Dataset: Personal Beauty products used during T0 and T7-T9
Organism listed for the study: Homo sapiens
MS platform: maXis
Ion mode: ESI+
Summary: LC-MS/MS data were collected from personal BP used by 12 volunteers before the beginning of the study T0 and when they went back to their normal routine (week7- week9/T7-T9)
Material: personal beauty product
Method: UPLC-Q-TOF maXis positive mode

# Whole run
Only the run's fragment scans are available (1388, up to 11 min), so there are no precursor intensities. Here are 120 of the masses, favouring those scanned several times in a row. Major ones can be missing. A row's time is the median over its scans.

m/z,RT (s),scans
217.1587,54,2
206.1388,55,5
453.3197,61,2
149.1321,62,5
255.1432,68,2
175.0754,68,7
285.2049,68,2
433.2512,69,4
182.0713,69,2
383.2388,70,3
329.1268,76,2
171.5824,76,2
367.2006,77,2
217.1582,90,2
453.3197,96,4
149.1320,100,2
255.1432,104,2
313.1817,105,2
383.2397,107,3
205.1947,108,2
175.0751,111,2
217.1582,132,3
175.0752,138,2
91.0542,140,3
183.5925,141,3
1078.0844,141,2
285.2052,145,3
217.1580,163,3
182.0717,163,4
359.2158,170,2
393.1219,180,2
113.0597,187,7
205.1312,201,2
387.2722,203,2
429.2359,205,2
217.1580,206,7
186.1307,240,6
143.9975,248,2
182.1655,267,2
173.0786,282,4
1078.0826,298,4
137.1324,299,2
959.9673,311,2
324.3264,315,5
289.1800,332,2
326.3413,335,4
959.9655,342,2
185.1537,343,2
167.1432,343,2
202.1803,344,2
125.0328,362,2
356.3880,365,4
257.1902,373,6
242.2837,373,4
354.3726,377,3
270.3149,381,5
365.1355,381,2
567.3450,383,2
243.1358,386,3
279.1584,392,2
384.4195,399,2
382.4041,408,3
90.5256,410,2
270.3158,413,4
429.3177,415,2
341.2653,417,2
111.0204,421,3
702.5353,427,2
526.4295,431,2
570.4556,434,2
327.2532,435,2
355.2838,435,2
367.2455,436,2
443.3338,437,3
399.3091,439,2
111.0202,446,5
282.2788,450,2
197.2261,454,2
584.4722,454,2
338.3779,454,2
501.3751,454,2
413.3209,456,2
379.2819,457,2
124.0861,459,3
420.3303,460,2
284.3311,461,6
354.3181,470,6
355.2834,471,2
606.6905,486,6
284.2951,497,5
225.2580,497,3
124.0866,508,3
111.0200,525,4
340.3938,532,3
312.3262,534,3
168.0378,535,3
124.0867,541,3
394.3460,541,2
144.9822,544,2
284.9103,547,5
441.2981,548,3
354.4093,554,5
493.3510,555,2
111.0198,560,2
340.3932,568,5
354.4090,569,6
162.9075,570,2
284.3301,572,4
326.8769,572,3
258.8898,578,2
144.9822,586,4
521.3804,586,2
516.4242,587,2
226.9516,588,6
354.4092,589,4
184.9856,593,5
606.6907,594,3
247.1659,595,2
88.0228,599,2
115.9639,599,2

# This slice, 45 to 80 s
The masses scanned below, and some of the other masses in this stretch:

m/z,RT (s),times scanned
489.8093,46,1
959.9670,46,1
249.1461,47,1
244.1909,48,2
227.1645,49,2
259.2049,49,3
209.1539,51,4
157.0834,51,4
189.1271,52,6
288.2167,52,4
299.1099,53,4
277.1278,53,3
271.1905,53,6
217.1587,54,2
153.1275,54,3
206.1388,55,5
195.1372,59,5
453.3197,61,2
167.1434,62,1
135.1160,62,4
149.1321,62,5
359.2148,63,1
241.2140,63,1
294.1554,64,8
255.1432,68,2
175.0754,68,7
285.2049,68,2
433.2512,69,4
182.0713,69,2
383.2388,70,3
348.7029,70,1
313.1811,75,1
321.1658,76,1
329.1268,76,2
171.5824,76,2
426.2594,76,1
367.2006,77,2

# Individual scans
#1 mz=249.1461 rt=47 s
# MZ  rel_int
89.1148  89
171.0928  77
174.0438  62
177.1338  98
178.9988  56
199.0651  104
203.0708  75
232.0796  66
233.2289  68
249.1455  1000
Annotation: Ion formula C13H22NaO3+; adduct and structure open. This ion alone may not settle the call.

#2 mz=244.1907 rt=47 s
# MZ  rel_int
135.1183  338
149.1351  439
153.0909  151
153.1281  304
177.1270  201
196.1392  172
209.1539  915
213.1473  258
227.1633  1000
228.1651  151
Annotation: Ion formula C13H26NO3+; adduct and structure open. Estimated probability 0.93.
Annotated peaks: 227.1633: C13H23O3+ (NH3 lost) | 213.1473: C12H21O3+ (CH5N lost) | 209.1539: C13H21O2+ (H2O + NH3 lost) | 177.1270: C12H17O+ | 153.1281: C10H17O+ (C3H9NO2 lost)

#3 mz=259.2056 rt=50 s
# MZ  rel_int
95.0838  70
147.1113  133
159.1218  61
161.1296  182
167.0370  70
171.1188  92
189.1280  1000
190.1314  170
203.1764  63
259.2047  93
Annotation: C18H27O+; most likely C18H26O as [M+H]+. No structure assigned. Estimated probability 0.85.
Candidates for C18H26O [M+H]+, with the chance of each: Versalide, CCc1cc2c(cc1C(C)=O)C(C)(C)CCC2(C)C 0.15 | CC1(C)CCC2C(=CC3=C(C(=O)CCC3)C2(C)C)C1 0.05 | traseolide, CC(=O)c1cc2c(cc1C)C(C)(C)C(C)C2C(C)C 0.04 | other 0.76
Annotated peaks: 259.2047: C18H27O+ precursor | 189.1280: C13H17O+ (C5H10 lost)

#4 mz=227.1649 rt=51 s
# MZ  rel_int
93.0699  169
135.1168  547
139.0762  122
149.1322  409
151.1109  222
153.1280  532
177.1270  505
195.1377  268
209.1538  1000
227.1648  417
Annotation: Ion formula C13H23O3+; adduct and structure open. Estimated probability 1.00.
Annotated peaks: 227.1648: C13H23O3+ precursor | 209.1538: C13H21O2+ (H2O lost) | 195.1377: C12H19O2+ (CH4O lost) | 177.1270: C12H17O+ | 153.1280: C10H17O+ (C3H6O2 lost) | 151.1109: C10H15O+ (C3H8O2 lost) | 149.1322: C11H17+ (C2H6O3 lost) | 139.0762: C8H11O2+ (C5H12O lost) | 135.1168: C10H15+ (C3H8O3 lost) | 93.0699: C7H9+

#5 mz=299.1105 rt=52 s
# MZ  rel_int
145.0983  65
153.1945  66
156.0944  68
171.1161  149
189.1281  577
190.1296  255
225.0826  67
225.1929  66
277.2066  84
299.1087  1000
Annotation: Ion formula C12H20NaO7+; adduct and structure open. This ion alone may not settle the call.

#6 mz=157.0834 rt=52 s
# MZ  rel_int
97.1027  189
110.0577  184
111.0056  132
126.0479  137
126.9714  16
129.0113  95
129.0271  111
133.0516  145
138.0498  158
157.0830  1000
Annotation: Ion formula probably C6H14NaO3+. This ion alone may not settle the call.

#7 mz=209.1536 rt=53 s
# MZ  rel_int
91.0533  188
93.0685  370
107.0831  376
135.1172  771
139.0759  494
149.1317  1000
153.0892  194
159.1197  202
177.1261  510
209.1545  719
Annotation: Ion formula C13H21O2+; adduct and structure open. Estimated probability 1.00.
Candidates for C13H22O3 [M+H-H2O]+, with the chance of each: Methyl dihydrojasmonate, CCCCCC1C(=O)CCC1CC(=O)OC 0.24 | other 0.76
Annotated peaks: 209.1545: C13H21O2+ precursor | 177.1261: C12H17O+ (CH4O lost) | 149.1317: C11H17+ (C2H4O2 lost) | 139.0759: C8H11O2+ (C5H10 lost) | 135.1172: C10H15+ (C3H6O2 lost) | 93.0685: C7H9+ | 91.0533: C7H7+

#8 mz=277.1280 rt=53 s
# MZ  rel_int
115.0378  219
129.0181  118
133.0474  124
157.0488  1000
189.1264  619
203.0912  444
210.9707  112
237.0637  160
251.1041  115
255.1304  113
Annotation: [M+H]+ of C12H20O7; best candidate, uncertain: Triethyl citrate, CCOC(=O)CC(O)(CC(=O)OCC)C(=O)OCC. Estimated probability 0.62. Class: Carboxylic acids and derivatives.
Candidates for C12H20O7 [M+H]+, with the chance of each: Triethyl citrate, CCOC(=O)CC(O)(CC(=O)OCC)C(=O)OCC 0.62 | triethyl 1-hydroxypropane-1,2,3-tricarboxylate, CCOC(=O)CC(C(=O)OCC)C(O)C(=O)OCC 0.05 | other 0.33
Annotated peaks: 203.0912: C9H15O5+ (C3H6O2 lost) | 157.0488: C7H9O4+ | 129.0181: C5H5O4+ | 115.0378: C5H7O3+

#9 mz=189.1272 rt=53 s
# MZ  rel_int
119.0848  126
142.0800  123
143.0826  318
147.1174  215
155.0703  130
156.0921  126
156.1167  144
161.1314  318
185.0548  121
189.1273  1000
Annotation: Ion formula probably C13H17O+. A better scan would help confirm this.

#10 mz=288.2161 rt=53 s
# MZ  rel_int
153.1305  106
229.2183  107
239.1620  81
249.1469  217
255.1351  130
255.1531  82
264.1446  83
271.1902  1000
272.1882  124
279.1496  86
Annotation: Ion formula probably C15H30NO4+. Estimated probability 0.66.
Candidates for C15H26O4 [M+NH4]+, with the chance of each: Ethylene brassylate, O=C1CCCCCCCCCCCC(=O)OCCO1 0.23 | other 0.77
Annotated peaks: 271.1902: C15H27O4+ (NH3 lost) | 239.1620: C14H23O3+

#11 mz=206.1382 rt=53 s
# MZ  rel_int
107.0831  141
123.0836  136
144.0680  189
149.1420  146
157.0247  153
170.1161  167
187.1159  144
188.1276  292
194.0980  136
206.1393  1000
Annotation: Ion formula probably C9H20NO4+.

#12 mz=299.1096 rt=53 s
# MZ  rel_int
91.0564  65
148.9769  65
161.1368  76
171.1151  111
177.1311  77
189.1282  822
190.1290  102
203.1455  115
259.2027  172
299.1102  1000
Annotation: Ion formula C12H20NaO7+; adduct and structure open. This ion alone may not settle the call. Much of the strong signal is not assigned to this ion.

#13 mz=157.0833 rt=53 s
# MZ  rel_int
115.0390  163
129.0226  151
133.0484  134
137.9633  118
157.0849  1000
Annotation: Ion formula probably C6H14NaO3+. This ion alone may not settle the call.

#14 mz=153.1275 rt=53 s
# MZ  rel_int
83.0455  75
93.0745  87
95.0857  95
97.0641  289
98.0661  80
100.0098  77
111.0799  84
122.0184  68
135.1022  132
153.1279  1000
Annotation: Ion formula C10H17O+; adduct and structure open. May be an in-source fragment.

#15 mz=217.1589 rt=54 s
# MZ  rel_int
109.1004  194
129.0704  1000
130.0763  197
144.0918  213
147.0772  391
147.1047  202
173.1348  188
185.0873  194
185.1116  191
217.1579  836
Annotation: Ion formula probably C15H21O+. Much of the strong signal is not assigned to this ion.

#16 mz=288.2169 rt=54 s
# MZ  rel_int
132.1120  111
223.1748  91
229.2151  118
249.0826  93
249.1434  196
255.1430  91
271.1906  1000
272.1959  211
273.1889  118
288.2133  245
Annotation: Ion formula C15H30NO4+; adduct and structure open. Estimated probability 0.92.
Annotated peaks: 288.2133: C15H30NO4+ precursor | 271.1906: C15H27O4+ (NH3 lost) | 229.2151: C14H29O2+ (CHNO2 lost)

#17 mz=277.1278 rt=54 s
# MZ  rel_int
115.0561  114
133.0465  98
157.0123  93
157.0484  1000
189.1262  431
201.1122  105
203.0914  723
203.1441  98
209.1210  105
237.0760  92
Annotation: [M+H]+ of C12H20O7; best candidate, uncertain: Triethyl citrate, CCOC(=O)CC(O)(CC(=O)OCC)C(=O)OCC. Estimated probability 0.62. Class: Carboxylic acids and derivatives.
Candidates for C12H20O7 [M+H]+, with the chance of each: Triethyl citrate, CCOC(=O)CC(O)(CC(=O)OCC)C(=O)OCC 0.62 | other 0.38
Annotated peaks: 203.0914: C9H15O5+ (C3H6O2 lost) | 201.1122: C10H17O4+ (C2H4O3 lost) | 157.0484: C7H9O4+

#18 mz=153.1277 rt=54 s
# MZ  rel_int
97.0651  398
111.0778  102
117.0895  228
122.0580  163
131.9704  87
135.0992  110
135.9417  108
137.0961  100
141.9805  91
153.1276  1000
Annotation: Ion formula probably C10H17O+. May be an in-source fragment.

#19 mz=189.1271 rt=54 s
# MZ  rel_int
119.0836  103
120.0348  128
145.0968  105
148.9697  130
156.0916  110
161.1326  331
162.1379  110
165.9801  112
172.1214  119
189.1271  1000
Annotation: Ion formula probably C13H17O+.

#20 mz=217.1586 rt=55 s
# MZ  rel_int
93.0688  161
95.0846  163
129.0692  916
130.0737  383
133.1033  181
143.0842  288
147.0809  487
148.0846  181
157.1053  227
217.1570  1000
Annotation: Ion formula C15H21O+; adduct and structure open. Much of the strong signal is not assigned to this ion.

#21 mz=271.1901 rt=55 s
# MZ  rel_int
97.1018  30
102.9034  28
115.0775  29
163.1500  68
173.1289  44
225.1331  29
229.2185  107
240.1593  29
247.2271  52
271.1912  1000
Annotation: Ion formula probably C15H27O4+.

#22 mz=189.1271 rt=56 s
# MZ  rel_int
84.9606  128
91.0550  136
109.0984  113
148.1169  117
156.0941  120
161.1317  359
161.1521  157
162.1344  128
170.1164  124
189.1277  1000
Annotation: Ion formula probably C13H17O+.

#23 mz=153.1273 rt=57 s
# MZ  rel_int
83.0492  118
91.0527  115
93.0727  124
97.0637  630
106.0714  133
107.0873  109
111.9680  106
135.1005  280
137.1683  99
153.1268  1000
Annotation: C10H17O+; most likely C10H16O as [M+H]+. No structure assigned.

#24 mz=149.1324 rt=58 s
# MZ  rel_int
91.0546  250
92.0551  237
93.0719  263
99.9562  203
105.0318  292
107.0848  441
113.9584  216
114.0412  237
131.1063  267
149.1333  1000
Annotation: Ion formula probably C11H17+.

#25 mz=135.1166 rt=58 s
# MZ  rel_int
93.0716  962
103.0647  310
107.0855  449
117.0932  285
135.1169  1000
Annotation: Ion formula C10H15+; adduct and structure open.

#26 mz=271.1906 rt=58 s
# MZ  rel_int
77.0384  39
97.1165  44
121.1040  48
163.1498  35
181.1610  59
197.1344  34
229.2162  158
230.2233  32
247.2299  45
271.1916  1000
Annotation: Ion formula probably C15H27O4+. This ion alone may not settle the call.

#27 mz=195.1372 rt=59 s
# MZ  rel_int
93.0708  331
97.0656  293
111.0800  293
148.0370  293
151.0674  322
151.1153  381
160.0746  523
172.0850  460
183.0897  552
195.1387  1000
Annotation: Ion formula probably C12H19O2+. A better scan would help confirm this. Much of the strong signal is not assigned to this ion.

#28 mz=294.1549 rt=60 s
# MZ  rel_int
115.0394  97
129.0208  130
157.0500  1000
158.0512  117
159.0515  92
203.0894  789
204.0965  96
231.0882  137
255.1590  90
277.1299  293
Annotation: [M+NH4]+ of C12H20O7; a weak lead is Triethyl citrate, CCOC(=O)CC(O)(CC(=O)OCC)C(=O)OCC or something close to it. Estimated probability 0.61.
Candidates for C12H20O7 [M+NH4]+, with the chance of each: Triethyl citrate, CCOC(=O)CC(O)(CC(=O)OCC)C(=O)OCC 0.21 | CCOC(=O)C1OC(C)(OCC)OC1C(=O)OCC 0.12 | CCOC(=O)C(O)C1CCC(C(O)C(=O)OCC)O1 0.08 | triethyl 1-hydroxypropane-1,2,3-tricarboxylate, CCOC(=O)CC(C(=O)OCC)C(O)C(=O)OCC 0.07 | diethyl 3-hydroxy-3-(2-methoxyacetyl)pentanedioate, CCOC(=O)CC(O)(CC(=O)OCC)C(=O)COC 0.05 | other 0.47
Annotated peaks: 277.1299: C12H21O7+ (NH3 lost) | 203.0894: C9H15O5+ (C3H9NO2 lost) | 157.0500: C7H9O4+ | 115.0394: C5H7O3+

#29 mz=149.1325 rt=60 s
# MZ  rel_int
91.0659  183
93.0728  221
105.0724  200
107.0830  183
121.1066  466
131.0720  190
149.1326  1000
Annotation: Ion formula probably C11H17+. A better scan would help confirm this. Much of the strong signal is not assigned to this ion.

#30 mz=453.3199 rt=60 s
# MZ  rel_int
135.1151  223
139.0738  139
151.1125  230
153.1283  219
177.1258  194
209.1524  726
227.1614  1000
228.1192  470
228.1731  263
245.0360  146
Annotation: Ion formula probably C26H45O6+. This ion alone may not settle the call. Much of the strong signal is not assigned to this ion.

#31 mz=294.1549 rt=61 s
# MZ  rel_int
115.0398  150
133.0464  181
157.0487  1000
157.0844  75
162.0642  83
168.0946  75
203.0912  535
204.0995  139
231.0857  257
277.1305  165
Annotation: Ion formula probably C12H24NO7+. The call may need more than this one scan. Estimated probability 0.55.
Candidates for C12H20O7 [M+NH4]+, with the chance of each: Triethyl citrate, CCOC(=O)CC(O)(CC(=O)OCC)C(=O)OCC 0.32 | other 0.68
Annotated peaks: 231.0857: C10H15O6+ | 203.0912: C9H15O5+ (C3H9NO2 lost) | 157.0844: C8H13O3+ | 157.0487: C7H9O4+ | 115.0398: C5H7O3+

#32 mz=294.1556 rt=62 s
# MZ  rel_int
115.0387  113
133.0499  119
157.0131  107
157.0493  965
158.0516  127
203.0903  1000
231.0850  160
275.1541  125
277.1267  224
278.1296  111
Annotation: [M+NH4]+ of C12H20O7; a weak lead is Triethyl citrate, CCOC(=O)CC(O)(CC(=O)OCC)C(=O)OCC or something close to it. Estimated probability 0.62.
Candidates for C12H20O7 [M+NH4]+, with the chance of each: Triethyl citrate, CCOC(=O)CC(O)(CC(=O)OCC)C(=O)OCC 0.22 | CCOC(=O)C1OC(C)(OCC)OC1C(=O)OCC 0.12 | CCOC(=O)C(O)C1CCC(C(O)C(=O)OCC)O1 0.08 | triethyl 1-hydroxypropane-1,2,3-tricarboxylate, CCOC(=O)CC(C(=O)OCC)C(O)C(=O)OCC 0.07 | diethyl 3-hydroxy-3-(2-methoxyacetyl)pentanedioate, CCOC(=O)CC(O)(CC(=O)OCC)C(=O)COC 0.05 | other 0.46
Annotated peaks: 277.1267: C12H21O7+ (NH3 lost) | 231.0850: C10H15O6+ | 203.0903: C9H15O5+ (C3H9NO2 lost) | 157.0493: C7H9O4+ | 157.0131: C6H5O5+ | 133.0499: C5H9O4+ | 115.0387: C5H7O3+

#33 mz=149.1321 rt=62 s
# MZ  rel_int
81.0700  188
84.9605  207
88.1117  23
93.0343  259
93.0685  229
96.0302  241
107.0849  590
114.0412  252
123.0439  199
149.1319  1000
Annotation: Ion formula probably C11H17+.

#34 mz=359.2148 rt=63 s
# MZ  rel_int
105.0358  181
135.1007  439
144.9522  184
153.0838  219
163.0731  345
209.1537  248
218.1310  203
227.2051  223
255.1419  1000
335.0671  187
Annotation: By mass alone: 135.1007 C6H15O3+. No formula scored well. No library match.

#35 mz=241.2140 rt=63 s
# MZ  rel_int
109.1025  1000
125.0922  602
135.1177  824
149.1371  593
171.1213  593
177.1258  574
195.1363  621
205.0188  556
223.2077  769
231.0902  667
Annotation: No formula scored well. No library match.

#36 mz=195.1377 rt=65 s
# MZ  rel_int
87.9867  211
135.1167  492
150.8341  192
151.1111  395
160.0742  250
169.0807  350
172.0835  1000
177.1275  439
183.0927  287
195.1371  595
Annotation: Ion formula probably C12H19O2+. Much of the strong signal is not assigned to this ion.

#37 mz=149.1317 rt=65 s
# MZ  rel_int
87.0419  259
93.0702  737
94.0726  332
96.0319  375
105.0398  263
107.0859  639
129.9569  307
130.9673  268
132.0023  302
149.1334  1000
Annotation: Ion formula probably C11H17+. A better scan would help confirm this. Much of the strong signal is not assigned to this ion.

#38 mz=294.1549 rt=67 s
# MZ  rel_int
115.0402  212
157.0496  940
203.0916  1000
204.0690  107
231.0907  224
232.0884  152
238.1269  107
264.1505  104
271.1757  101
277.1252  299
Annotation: [M+NH4]+ of C12H20O7; best candidate, uncertain: Triethyl citrate, CCOC(=O)CC(O)(CC(=O)OCC)C(=O)OCC. Estimated probability 0.56.
Candidates for C12H20O7 [M+NH4]+, with the chance of each: Triethyl citrate, CCOC(=O)CC(O)(CC(=O)OCC)C(=O)OCC 0.56 | other 0.44
Annotated peaks: 238.1269: C9H20NO6+ (C3H4O lost) | 203.0916: C9H15O5+ (C3H9NO2 lost) | 157.0496: C7H9O4+ | 115.0402: C5H7O3+

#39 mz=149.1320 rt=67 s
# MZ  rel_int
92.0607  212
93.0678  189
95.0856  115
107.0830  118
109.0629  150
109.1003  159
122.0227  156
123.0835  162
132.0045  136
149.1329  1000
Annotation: Ion formula probably C11H17+.

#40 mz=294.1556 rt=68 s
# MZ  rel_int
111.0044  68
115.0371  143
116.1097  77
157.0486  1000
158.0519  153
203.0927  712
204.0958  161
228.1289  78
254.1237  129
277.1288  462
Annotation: [M+NH4]+ of C12H20O7; best candidate, uncertain: Triethyl citrate, CCOC(=O)CC(O)(CC(=O)OCC)C(=O)OCC. A better scan would help confirm this. Estimated probability 0.53.
Candidates for C12H20O7 [M+NH4]+, with the chance of each: Triethyl citrate, CCOC(=O)CC(O)(CC(=O)OCC)C(=O)OCC 0.53 | triethyl 1-hydroxypropane-1,2,3-tricarboxylate, CCOC(=O)CC(C(=O)OCC)C(O)C(=O)OCC 0.03 | other 0.44
Annotated peaks: 277.1288: C12H21O7+ (NH3 lost) | 254.1237: C9H20NO7+ (C3H4 lost) | 203.0927: C9H15O5+ (C3H9NO2 lost) | 157.0486: C7H9O4+

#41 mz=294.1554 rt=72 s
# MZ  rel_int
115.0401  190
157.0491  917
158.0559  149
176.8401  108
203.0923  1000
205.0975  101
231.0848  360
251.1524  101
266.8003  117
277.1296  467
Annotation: [M+NH4]+ of C12H20O7; a weak lead is Triethyl citrate, CCOC(=O)CC(O)(CC(=O)OCC)C(=O)OCC or something close to it. Estimated probability 0.61.
Candidates for C12H20O7 [M+NH4]+, with the chance of each: Triethyl citrate, CCOC(=O)CC(O)(CC(=O)OCC)C(=O)OCC 0.21 | CCOC(=O)C1OC(C)(OCC)OC1C(=O)OCC 0.12 | CCOC(=O)C(O)C1CCC(C(O)C(=O)OCC)O1 0.08 | triethyl 1-hydroxypropane-1,2,3-tricarboxylate, CCOC(=O)CC(C(=O)OCC)C(O)C(=O)OCC 0.07 | diethyl 3-hydroxy-3-(2-methoxyacetyl)pentanedioate, CCOC(=O)CC(O)(CC(=O)OCC)C(=O)COC 0.05 | other 0.47
Annotated peaks: 277.1296: C12H21O7+ (NH3 lost) | 231.0848: C10H15O6+ | 203.0923: C9H15O5+ (C3H9NO2 lost) | 157.0491: C7H9O4+ | 115.0401: C5H7O3+

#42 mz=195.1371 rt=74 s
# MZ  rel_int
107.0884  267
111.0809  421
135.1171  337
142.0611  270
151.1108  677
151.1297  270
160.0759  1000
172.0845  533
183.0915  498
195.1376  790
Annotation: Ion formula probably C12H19O2+. A better scan would help confirm this. Much of the strong signal is not assigned to this ion.

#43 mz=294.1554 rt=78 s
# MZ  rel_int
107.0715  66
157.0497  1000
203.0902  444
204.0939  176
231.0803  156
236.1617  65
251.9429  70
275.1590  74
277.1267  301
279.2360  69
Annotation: [M+NH4]+ of C12H20O7; best candidate, uncertain: Triethyl citrate, CCOC(=O)CC(O)(CC(=O)OCC)C(=O)OCC. Estimated probability 0.57. Class: Carboxylic acids and derivatives.
Candidates for C12H20O7 [M+NH4]+, with the chance of each: Triethyl citrate, CCOC(=O)CC(O)(CC(=O)OCC)C(=O)OCC 0.57 | triethyl 1-hydroxypropane-1,2,3-tricarboxylate, CCOC(=O)CC(C(=O)OCC)C(O)C(=O)OCC 0.03 | other 0.40
Annotated peaks: 277.1267: C12H21O7+ (NH3 lost) | 203.0902: C9H15O5+ (C3H9NO2 lost) | 157.0497: C7H9O4+ | 107.0715: C4H11O3+

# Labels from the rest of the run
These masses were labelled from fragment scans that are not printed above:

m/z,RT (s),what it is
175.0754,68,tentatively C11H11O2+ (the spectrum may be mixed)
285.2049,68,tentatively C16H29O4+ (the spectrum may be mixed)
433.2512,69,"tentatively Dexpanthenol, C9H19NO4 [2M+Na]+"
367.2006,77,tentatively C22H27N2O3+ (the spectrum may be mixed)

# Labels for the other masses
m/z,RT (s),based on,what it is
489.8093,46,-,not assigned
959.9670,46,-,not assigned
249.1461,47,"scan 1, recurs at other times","probably C13H22NaO3+ (perhaps background, or a peak's tail)"
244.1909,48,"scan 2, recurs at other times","C13H26NO3+ (perhaps background, or a peak's tail)"
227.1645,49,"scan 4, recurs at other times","C13H23O3+ (perhaps background, or a peak's tail)"
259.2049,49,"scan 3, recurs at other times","probably C18H26O [M+H]+ (perhaps background, or a peak's tail)"
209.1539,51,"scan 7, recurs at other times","C13H21O2+ (perhaps background, or a peak's tail)"
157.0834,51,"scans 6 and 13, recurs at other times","tentatively C6H14NaO3+ (perhaps background, or a peak's tail)"
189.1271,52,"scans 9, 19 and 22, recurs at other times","tentatively C13H17O+ (perhaps background, or a peak's tail)"
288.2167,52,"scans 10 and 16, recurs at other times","tentatively C15H30NO4+ (perhaps background, or a peak's tail)"
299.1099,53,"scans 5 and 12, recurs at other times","probably C12H20NaO7+ (perhaps background, or a peak's tail)"
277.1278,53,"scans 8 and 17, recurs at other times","tentatively Triethyl citrate, C12H20O7 [M+H]+, usually a lab contaminant (perhaps background, or a peak's tail)"
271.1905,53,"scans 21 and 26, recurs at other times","tentatively C15H27O4+ (perhaps background, or a peak's tail)"
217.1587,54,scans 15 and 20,tentatively C15H21O+ (the spectrum may be mixed)
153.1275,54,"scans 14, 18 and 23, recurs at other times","probably C10H16O [M+H]+ (perhaps background, or a peak's tail)"
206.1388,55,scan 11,tentatively C9H20NO4+
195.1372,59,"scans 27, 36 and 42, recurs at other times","tentatively C12H19O2+ (the spectrum may be mixed) (perhaps background, or a peak's tail)"
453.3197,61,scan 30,tentatively C26H45O6+ (the spectrum may be mixed)
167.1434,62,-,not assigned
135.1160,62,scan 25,probably C10H15+
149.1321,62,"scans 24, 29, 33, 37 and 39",tentatively C11H17+
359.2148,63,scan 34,not assigned
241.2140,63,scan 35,not assigned
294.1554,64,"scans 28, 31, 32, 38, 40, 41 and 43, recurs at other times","tentatively Triethyl citrate or an isomer, C12H20O7 [M+NH4]+, usually a lab contaminant (perhaps background, or a peak's tail)"
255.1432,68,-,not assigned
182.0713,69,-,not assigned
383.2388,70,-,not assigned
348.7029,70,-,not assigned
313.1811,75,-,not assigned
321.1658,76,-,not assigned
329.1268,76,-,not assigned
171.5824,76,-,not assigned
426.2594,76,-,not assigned